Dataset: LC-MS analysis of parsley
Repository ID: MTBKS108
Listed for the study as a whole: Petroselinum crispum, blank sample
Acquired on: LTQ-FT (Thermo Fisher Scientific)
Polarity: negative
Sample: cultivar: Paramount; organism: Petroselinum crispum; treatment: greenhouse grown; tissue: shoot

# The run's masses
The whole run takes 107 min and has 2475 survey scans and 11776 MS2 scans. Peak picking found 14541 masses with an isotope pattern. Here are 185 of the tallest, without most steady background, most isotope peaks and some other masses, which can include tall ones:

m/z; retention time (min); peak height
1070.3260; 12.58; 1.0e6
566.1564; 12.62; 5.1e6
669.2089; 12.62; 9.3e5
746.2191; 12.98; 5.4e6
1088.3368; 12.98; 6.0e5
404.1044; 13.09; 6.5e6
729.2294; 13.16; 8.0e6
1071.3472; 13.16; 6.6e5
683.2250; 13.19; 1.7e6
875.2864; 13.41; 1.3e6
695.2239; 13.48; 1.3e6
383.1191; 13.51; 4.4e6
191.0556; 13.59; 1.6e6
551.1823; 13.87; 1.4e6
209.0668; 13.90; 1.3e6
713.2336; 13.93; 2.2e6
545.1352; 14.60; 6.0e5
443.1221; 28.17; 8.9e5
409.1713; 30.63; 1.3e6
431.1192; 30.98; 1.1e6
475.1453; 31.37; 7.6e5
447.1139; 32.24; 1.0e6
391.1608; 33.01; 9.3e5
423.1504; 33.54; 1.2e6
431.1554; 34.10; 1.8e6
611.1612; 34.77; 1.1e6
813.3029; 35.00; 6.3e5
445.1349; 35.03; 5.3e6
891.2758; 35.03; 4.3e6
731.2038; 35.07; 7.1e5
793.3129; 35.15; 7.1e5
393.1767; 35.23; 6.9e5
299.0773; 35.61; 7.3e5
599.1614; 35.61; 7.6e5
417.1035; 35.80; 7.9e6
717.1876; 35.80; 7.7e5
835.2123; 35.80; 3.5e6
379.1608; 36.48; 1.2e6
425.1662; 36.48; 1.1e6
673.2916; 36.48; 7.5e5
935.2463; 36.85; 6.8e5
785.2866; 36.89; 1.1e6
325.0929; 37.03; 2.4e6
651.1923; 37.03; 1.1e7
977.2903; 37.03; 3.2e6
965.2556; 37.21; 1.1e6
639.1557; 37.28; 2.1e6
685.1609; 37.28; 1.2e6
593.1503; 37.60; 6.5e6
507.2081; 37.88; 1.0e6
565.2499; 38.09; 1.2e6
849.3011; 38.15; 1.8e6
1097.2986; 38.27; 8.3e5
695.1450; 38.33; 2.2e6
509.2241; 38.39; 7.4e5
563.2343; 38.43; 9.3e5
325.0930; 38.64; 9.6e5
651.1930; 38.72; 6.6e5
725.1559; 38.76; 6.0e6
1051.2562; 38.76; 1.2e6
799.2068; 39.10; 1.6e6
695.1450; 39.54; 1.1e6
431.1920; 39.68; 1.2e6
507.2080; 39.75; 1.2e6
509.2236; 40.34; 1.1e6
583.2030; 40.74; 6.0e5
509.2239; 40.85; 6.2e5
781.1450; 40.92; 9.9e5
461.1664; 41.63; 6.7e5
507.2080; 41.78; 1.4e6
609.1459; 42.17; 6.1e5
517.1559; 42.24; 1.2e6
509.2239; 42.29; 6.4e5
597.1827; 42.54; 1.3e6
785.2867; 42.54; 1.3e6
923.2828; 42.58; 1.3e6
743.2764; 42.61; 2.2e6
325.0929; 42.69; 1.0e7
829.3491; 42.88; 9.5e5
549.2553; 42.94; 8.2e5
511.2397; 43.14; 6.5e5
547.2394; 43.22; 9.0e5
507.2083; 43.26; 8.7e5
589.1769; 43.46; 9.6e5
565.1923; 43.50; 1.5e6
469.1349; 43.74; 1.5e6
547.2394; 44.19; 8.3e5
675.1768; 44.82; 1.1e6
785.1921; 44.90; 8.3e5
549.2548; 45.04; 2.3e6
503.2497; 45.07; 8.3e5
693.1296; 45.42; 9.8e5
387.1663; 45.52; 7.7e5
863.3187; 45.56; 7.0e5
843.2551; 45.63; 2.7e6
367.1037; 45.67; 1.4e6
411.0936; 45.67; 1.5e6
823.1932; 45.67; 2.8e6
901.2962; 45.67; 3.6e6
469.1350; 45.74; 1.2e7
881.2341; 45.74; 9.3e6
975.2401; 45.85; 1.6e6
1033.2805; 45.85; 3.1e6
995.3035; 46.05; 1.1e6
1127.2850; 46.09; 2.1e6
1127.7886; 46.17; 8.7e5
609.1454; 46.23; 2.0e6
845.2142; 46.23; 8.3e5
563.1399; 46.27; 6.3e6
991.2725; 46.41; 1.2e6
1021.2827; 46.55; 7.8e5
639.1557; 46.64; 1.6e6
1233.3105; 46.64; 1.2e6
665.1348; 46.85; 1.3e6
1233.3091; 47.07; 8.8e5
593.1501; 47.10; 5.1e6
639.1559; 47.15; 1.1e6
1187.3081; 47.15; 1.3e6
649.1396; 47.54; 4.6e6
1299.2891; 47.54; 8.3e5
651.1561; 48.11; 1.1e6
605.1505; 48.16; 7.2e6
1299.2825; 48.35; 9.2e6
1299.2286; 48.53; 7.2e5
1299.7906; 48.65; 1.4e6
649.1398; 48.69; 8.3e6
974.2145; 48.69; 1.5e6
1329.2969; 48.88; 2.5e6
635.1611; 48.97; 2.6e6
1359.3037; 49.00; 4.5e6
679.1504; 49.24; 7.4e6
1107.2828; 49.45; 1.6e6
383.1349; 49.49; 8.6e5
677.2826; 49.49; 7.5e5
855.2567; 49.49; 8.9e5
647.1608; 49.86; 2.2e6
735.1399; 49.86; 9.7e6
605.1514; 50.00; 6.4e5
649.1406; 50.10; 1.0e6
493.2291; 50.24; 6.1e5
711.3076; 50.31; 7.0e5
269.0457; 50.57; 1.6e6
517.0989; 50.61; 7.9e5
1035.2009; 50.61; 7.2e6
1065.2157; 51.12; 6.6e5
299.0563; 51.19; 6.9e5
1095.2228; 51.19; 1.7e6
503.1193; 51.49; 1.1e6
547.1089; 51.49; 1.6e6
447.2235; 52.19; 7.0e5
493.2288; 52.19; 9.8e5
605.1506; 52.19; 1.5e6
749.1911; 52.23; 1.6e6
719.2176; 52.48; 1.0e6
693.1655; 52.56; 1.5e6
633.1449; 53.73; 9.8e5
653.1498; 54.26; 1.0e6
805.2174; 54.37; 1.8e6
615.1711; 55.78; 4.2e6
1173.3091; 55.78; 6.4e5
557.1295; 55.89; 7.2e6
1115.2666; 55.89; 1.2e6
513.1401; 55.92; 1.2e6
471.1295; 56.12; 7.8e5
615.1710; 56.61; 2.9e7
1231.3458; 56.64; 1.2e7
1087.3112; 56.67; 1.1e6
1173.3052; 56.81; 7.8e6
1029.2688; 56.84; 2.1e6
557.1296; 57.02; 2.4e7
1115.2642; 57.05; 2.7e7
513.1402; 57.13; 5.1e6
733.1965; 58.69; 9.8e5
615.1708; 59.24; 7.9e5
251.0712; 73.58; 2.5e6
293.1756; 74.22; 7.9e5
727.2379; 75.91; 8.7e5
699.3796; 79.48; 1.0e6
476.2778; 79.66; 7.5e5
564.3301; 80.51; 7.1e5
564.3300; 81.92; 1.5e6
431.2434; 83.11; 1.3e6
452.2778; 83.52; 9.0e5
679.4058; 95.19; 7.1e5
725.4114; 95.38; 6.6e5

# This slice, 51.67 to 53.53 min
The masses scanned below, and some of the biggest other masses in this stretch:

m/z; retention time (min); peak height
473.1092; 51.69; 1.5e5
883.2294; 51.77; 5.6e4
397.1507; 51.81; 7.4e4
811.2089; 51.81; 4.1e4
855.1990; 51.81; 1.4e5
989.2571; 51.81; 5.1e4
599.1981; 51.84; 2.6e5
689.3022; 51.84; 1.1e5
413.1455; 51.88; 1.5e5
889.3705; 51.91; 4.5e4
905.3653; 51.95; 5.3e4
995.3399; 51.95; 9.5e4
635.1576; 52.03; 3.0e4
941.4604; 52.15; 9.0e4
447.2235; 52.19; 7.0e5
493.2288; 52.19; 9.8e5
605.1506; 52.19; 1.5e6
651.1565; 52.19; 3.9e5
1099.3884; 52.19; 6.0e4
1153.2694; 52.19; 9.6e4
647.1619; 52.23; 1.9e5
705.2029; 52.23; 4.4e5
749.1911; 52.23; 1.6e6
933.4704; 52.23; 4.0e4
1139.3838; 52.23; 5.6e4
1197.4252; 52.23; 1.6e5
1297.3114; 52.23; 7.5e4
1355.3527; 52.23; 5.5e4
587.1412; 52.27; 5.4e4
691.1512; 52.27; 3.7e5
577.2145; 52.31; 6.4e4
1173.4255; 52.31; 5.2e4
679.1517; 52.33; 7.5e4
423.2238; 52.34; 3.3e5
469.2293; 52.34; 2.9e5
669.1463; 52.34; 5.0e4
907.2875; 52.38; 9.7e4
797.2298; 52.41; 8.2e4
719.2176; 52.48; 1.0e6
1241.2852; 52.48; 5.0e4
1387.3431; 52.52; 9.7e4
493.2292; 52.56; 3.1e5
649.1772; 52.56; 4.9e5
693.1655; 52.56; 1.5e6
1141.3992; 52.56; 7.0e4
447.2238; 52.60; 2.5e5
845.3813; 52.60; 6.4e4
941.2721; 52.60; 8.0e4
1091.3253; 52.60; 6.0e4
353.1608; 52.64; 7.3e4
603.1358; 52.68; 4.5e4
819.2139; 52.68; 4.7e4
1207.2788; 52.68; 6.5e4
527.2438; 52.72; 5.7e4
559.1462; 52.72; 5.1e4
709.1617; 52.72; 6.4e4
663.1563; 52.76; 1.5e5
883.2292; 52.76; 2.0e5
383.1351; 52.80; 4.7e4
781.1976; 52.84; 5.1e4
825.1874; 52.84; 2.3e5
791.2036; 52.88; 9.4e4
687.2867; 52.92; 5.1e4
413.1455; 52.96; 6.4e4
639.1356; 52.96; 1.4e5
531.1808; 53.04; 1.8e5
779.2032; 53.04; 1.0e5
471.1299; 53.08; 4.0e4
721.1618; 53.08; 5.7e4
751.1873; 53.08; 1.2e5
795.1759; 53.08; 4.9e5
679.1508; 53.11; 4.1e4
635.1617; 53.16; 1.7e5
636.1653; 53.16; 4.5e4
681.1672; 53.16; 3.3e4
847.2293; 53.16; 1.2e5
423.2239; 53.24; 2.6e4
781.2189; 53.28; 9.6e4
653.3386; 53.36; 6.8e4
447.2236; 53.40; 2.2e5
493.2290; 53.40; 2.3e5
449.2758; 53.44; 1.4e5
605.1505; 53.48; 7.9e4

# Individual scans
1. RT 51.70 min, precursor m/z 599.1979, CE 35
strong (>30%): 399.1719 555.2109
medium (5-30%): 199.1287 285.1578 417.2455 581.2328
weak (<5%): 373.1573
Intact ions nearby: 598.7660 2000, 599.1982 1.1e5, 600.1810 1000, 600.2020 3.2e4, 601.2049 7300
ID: Best ion formula, uncertain: C27H35O15-.

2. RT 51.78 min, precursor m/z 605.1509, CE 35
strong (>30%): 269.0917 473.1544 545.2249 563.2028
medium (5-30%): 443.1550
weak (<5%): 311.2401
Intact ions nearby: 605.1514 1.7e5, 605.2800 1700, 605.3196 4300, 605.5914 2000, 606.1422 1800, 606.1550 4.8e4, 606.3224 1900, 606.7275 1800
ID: Best ion formula, uncertain: C28H29O15-. A better scan would help confirm this. Some main peaks are unassigned, so the spectrum may be mixed.

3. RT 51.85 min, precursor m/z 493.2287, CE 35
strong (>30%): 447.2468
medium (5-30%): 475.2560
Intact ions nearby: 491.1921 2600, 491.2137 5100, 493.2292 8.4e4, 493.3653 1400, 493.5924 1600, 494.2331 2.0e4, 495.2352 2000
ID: Best ion formula, uncertain: C22H37O12-. A better scan would help confirm this. Some main peaks are unassigned, so the spectrum may be mixed.

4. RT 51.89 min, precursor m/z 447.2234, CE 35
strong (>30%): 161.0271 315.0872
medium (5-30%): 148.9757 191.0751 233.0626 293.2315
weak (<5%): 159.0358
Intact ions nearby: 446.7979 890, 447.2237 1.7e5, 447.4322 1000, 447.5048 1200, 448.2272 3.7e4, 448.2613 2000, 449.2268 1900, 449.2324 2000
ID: Best ion formula, uncertain: C21H35O10-. This ion alone may not settle the call. Some main peaks are unassigned, so the spectrum may be mixed.

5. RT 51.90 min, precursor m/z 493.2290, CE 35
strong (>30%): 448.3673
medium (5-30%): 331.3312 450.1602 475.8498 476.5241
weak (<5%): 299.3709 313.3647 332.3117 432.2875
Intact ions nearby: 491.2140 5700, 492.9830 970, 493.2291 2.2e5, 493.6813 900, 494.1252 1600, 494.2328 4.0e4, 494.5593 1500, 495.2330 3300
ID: Best ion formula, uncertain: C22H37O12-. A better scan would help confirm this. Some main peaks are unassigned, so the spectrum may be mixed.

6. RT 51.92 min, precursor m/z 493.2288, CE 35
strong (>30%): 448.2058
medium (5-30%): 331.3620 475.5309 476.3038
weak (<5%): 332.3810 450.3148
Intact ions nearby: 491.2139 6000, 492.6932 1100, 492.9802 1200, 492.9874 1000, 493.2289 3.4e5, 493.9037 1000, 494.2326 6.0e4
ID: Best ion formula, uncertain: C22H37O12-. A better scan would help confirm this. Some main peaks are unassigned, so the spectrum may be mixed.

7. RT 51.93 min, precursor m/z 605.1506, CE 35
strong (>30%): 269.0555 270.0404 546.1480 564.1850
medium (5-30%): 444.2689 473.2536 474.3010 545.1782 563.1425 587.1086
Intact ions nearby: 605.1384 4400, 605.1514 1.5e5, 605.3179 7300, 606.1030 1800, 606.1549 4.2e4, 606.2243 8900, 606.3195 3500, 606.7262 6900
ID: Best ion formula, uncertain: C28H29O15-. A better scan would help confirm this. Some main peaks are unassigned, so the spectrum may be mixed.

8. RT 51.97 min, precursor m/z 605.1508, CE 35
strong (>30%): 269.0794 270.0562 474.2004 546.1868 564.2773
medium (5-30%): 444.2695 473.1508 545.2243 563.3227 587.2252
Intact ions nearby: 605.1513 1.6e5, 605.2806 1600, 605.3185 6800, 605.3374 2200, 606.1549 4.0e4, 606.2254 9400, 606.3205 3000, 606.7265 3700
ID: Best ion formula, uncertain: C28H29O15-. A better scan would help confirm this. Some main peaks are unassigned, so the spectrum may be mixed.

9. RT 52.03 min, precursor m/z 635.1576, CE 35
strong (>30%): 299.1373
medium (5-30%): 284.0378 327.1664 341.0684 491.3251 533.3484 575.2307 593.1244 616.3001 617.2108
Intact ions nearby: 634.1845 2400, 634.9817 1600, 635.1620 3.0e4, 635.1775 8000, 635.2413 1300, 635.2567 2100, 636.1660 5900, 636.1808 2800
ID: Formula candidates: C24H31N2O18-, score 0.61. The first would be C24H32N2O18 as [M-H]-.

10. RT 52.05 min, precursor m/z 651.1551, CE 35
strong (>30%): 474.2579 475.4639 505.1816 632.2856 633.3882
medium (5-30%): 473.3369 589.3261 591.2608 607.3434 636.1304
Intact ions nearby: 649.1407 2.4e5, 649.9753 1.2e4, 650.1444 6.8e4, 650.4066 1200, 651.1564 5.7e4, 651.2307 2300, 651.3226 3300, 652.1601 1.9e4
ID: Best ion formula, uncertain: C29H31O17-. This ion alone may not settle the call. Some main peaks are unassigned, so the spectrum may be mixed.

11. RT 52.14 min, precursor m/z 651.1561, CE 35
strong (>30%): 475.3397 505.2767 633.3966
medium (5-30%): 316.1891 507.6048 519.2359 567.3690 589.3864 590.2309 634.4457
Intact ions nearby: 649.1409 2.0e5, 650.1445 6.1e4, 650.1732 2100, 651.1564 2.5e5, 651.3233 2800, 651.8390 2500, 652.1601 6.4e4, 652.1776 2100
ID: Best ion formula, uncertain: C29H31O17-. A better scan would help confirm this. Some main peaks are unassigned, so the spectrum may be mixed.

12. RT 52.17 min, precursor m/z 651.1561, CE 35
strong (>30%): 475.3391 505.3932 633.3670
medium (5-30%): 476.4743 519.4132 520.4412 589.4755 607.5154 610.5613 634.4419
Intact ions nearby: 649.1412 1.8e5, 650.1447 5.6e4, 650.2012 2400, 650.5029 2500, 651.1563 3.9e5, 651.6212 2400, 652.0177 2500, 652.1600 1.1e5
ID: Best ion formula, uncertain: C29H31O17-. Some main peaks are unassigned, so the spectrum may be mixed.

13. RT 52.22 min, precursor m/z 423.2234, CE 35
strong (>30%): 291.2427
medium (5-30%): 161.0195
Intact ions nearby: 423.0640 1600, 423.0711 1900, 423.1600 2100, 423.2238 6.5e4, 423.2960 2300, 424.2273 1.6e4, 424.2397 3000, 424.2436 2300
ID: Composition C19H35O10-; not identified further. A better scan would help confirm this. Some main peaks are unassigned, so the spectrum may be mixed.

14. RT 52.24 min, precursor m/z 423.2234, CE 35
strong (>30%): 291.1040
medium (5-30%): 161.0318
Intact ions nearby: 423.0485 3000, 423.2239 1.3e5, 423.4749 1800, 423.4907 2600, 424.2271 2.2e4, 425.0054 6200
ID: Composition C19H35O10-; not identified further. A better scan would help confirm this. Some main peaks are unassigned, so the spectrum may be mixed.

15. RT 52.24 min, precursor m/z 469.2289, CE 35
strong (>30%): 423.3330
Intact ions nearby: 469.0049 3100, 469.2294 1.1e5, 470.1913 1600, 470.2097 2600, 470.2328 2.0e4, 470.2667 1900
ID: Composition C20H37O12-; not identified further. This ion alone may not settle the call. Some main peaks are unassigned, so the spectrum may be mixed.

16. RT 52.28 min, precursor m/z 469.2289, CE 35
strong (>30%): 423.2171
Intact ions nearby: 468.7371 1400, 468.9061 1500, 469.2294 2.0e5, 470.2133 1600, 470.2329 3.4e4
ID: Composition C20H37O12-; not identified further. This ion alone may not settle the call.

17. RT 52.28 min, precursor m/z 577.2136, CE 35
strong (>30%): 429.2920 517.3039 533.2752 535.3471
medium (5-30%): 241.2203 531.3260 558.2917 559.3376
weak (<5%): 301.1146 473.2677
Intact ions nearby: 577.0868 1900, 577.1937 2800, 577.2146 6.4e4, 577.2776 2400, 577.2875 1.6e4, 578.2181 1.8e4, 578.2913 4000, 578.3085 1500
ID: Best ion formula, uncertain: C25H37O15-. Some main peaks are unassigned, so the spectrum may be mixed.

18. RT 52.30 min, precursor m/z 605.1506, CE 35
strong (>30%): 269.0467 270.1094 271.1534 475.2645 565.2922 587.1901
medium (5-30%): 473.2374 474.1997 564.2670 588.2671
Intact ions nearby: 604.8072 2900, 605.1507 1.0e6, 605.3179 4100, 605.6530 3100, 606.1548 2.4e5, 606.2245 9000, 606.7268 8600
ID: Best ion formula, uncertain: C28H29O15-.

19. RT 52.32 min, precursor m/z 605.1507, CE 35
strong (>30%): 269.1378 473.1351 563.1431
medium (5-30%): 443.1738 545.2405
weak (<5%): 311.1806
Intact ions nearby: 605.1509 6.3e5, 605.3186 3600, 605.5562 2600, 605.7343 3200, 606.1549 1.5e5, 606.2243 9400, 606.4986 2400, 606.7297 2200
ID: Best ion formula, uncertain: C28H29O15-. A better scan would help confirm this.

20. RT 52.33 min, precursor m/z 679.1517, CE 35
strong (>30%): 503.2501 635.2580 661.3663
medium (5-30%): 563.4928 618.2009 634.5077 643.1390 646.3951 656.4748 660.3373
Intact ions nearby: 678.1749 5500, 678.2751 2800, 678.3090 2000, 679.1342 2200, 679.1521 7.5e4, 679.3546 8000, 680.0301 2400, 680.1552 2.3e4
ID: Best ion formula, uncertain: C30H31O18-. Some main peaks are unassigned, so the spectrum may be mixed.

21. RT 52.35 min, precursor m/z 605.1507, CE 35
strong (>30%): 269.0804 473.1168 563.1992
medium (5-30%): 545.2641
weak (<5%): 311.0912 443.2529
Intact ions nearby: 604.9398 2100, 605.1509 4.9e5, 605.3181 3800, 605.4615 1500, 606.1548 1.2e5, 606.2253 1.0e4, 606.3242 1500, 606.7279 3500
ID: Best ion formula, uncertain: C28H29O15-.

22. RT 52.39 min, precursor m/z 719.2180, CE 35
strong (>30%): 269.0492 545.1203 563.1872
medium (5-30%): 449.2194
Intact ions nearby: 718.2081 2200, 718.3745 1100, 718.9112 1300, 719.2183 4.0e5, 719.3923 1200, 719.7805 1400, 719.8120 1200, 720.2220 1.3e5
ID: Formula candidates: C28H40N4O16P-, score 0.13.

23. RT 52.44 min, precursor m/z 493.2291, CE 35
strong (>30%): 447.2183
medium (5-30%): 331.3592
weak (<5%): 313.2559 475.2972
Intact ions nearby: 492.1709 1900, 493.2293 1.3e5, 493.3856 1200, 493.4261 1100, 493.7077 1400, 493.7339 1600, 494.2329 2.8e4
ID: Composition C22H37O12-; not identified further.

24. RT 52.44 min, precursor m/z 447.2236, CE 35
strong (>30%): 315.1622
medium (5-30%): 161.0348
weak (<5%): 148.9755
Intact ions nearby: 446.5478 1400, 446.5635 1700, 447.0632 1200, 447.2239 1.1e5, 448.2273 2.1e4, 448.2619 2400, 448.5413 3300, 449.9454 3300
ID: Best ion formula, uncertain: C21H35O10-. This ion alone may not settle the call.

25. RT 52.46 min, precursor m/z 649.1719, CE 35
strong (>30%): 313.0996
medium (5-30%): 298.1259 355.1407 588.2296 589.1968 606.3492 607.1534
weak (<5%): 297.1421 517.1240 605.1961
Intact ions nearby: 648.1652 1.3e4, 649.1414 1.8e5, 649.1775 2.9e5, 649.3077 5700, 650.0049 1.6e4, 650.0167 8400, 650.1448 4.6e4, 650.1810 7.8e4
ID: Formula candidates: C36H27F2N4O4S-, score 0.10.

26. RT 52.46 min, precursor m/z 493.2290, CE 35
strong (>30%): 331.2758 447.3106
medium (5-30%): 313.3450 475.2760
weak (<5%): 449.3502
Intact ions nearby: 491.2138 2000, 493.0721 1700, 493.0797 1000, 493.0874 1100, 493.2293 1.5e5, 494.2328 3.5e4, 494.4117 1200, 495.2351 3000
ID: Best ion formula, uncertain: C22H37O12-. A better scan would help confirm this. Some main peaks are unassigned, so the spectrum may be mixed.

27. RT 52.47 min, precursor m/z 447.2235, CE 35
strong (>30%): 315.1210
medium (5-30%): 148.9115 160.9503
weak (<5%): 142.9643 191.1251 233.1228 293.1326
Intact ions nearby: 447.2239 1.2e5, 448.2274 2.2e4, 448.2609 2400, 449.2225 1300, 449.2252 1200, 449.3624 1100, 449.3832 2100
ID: Best ion formula, uncertain: C21H35O10-. This ion alone may not settle the call.

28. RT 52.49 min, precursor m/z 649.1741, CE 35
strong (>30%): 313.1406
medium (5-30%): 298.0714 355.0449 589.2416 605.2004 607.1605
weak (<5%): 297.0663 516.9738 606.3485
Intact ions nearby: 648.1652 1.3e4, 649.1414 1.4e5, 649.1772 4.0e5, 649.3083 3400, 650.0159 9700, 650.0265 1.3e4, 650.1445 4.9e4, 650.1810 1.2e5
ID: Formula candidates: C25H33N2O18-, score 0.15; C36H27F2N4O4S-, score 0.09.

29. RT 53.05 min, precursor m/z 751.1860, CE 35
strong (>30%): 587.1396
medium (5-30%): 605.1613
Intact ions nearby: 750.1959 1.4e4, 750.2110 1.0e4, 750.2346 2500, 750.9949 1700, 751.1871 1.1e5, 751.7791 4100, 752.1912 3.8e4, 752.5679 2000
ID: Composition C37H35O17-; not identified further. A better scan would help confirm this.
Peak formulas, by exact mass:
  587.1396: C28H27O14-

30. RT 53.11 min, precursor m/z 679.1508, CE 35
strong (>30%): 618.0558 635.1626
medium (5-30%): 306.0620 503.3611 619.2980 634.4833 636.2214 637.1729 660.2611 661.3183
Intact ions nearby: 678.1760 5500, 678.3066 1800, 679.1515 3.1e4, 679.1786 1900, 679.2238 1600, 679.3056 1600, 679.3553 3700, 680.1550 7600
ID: Best ion formula, uncertain: C30H31O18-. Some main peaks are unassigned, so the spectrum may be mixed.

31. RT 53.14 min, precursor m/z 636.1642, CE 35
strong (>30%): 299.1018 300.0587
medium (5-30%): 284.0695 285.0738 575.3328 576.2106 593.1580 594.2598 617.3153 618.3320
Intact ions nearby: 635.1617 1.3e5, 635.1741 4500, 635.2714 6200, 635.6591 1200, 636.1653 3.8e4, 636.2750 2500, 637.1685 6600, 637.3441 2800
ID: Best ion formula, uncertain: C29H31O16-. The selected precursor is its M+1 isotope peak.

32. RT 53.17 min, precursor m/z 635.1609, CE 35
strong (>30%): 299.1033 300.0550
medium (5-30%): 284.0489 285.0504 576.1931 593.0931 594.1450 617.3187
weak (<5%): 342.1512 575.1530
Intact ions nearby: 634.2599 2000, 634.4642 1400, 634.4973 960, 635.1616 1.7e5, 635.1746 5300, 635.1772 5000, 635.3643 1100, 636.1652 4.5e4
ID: Best ion formula, uncertain: C29H31O16-. A better scan would help confirm this. Some main peaks are unassigned, so the spectrum may be mixed.

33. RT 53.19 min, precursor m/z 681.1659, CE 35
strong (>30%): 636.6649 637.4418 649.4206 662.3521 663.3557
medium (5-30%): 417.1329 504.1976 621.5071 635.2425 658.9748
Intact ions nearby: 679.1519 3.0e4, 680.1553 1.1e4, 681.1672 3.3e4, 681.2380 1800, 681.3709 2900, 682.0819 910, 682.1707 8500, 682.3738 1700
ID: Best ion formula, uncertain: C30H33O18-. This ion alone may not settle the call. Some main peaks are unassigned, so the spectrum may be mixed.

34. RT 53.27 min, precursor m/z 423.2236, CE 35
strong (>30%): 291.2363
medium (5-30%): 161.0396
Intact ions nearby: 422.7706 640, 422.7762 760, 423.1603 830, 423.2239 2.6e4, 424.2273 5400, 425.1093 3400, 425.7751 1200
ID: Best ion formula, uncertain: C19H35O10-. A better scan would help confirm this. Some main peaks are unassigned, so the spectrum may be mixed.

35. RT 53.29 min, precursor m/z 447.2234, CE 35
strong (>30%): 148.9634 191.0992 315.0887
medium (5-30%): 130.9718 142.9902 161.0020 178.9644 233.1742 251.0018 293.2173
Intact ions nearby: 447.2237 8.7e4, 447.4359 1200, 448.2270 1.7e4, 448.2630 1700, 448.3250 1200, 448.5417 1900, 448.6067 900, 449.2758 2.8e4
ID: Best ion formula, uncertain: C21H35O10-. A better scan would help confirm this. Some main peaks are unassigned, so the spectrum may be mixed.

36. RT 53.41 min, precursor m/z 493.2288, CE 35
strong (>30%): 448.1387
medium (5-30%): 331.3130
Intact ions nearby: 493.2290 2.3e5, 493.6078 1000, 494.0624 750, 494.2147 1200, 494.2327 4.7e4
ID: Best ion formula, uncertain: C22H37O12-. This ion alone may not settle the call. Some main peaks are unassigned, so the spectrum may be mixed.

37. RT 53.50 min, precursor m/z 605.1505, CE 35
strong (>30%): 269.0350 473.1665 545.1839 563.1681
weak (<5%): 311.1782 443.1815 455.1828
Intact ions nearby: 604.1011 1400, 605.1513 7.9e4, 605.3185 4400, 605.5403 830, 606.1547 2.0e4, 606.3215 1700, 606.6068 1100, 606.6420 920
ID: Best ion formula, uncertain: C28H29O15-. A better scan would help confirm this. Some main peaks are unassigned, so the spectrum may be mixed.

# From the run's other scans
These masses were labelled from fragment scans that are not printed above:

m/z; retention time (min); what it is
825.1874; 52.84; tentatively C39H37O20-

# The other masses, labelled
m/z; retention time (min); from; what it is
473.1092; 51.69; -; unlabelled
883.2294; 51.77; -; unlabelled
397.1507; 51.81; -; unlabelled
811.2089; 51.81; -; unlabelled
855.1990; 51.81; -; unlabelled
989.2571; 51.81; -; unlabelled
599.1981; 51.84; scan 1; tentatively C27H35O15-
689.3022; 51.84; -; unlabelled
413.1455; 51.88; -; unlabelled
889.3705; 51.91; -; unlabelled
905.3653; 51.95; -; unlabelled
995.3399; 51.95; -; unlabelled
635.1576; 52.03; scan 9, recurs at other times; unlabelled (perhaps background, or a peak's tail)
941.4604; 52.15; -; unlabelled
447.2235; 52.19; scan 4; tentatively C21H35O10- (the spectrum may be mixed)
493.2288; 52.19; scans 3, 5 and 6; tentatively C22H37O12- (the spectrum may be mixed)
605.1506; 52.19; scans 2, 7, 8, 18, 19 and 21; tentatively C28H29O15- (the spectrum may be mixed)
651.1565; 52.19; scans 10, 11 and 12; tentatively C29H31O17- (the spectrum may be mixed)
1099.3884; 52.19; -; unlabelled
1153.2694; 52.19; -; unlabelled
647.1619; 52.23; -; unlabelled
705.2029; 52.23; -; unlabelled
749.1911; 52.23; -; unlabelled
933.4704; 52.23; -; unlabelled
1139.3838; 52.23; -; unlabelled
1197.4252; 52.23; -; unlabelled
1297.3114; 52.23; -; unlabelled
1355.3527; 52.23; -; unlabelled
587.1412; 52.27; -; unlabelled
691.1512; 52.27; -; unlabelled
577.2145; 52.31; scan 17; tentatively C25H37O15- (the spectrum may be mixed)
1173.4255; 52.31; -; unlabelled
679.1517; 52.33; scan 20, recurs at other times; tentatively C30H31O18- (the spectrum may be mixed) (perhaps background, or a peak's tail)
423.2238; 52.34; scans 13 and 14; probably C19H35O10- (the spectrum may be mixed)
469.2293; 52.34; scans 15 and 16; probably C20H37O12- (the spectrum may be mixed)
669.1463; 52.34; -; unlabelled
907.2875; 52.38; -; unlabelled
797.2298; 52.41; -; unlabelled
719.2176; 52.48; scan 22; unlabelled
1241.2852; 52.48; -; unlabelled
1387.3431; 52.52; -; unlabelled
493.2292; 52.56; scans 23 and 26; probably C22H37O12-
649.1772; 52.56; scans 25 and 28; unlabelled
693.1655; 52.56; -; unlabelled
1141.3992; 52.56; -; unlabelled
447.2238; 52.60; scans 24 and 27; tentatively C21H35O10-
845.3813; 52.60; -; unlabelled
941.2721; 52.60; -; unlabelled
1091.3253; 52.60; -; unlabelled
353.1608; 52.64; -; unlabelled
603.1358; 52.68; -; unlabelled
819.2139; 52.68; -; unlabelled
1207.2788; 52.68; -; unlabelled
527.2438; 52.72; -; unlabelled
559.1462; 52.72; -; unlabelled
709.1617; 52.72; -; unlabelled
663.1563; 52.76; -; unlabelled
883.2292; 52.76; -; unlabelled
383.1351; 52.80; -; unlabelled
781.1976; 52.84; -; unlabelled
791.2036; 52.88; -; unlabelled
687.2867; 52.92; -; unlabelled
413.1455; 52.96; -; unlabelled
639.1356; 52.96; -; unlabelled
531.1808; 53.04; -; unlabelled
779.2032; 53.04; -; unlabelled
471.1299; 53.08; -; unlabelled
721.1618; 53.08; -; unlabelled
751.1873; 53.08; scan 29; probably C37H35O17-
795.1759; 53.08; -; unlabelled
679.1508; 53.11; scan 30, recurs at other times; tentatively C30H31O18- (the spectrum may be mixed) (perhaps background, or a peak's tail)
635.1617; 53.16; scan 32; tentatively C29H31O16- (the spectrum may be mixed)
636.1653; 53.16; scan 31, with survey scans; probably an isotope peak of 635.1617
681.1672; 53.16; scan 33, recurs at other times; tentatively C30H33O18- (the spectrum may be mixed) (perhaps background, or a peak's tail)
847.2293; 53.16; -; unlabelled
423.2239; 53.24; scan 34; tentatively C19H35O10- (the spectrum may be mixed)
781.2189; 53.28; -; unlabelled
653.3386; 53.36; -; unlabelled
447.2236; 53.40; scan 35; tentatively C21H35O10- (the spectrum may be mixed)
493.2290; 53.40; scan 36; tentatively C22H37O12- (the spectrum may be mixed)
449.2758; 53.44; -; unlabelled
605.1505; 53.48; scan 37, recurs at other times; tentatively C28H29O15- (the spectrum may be mixed) (perhaps background, or a peak's tail)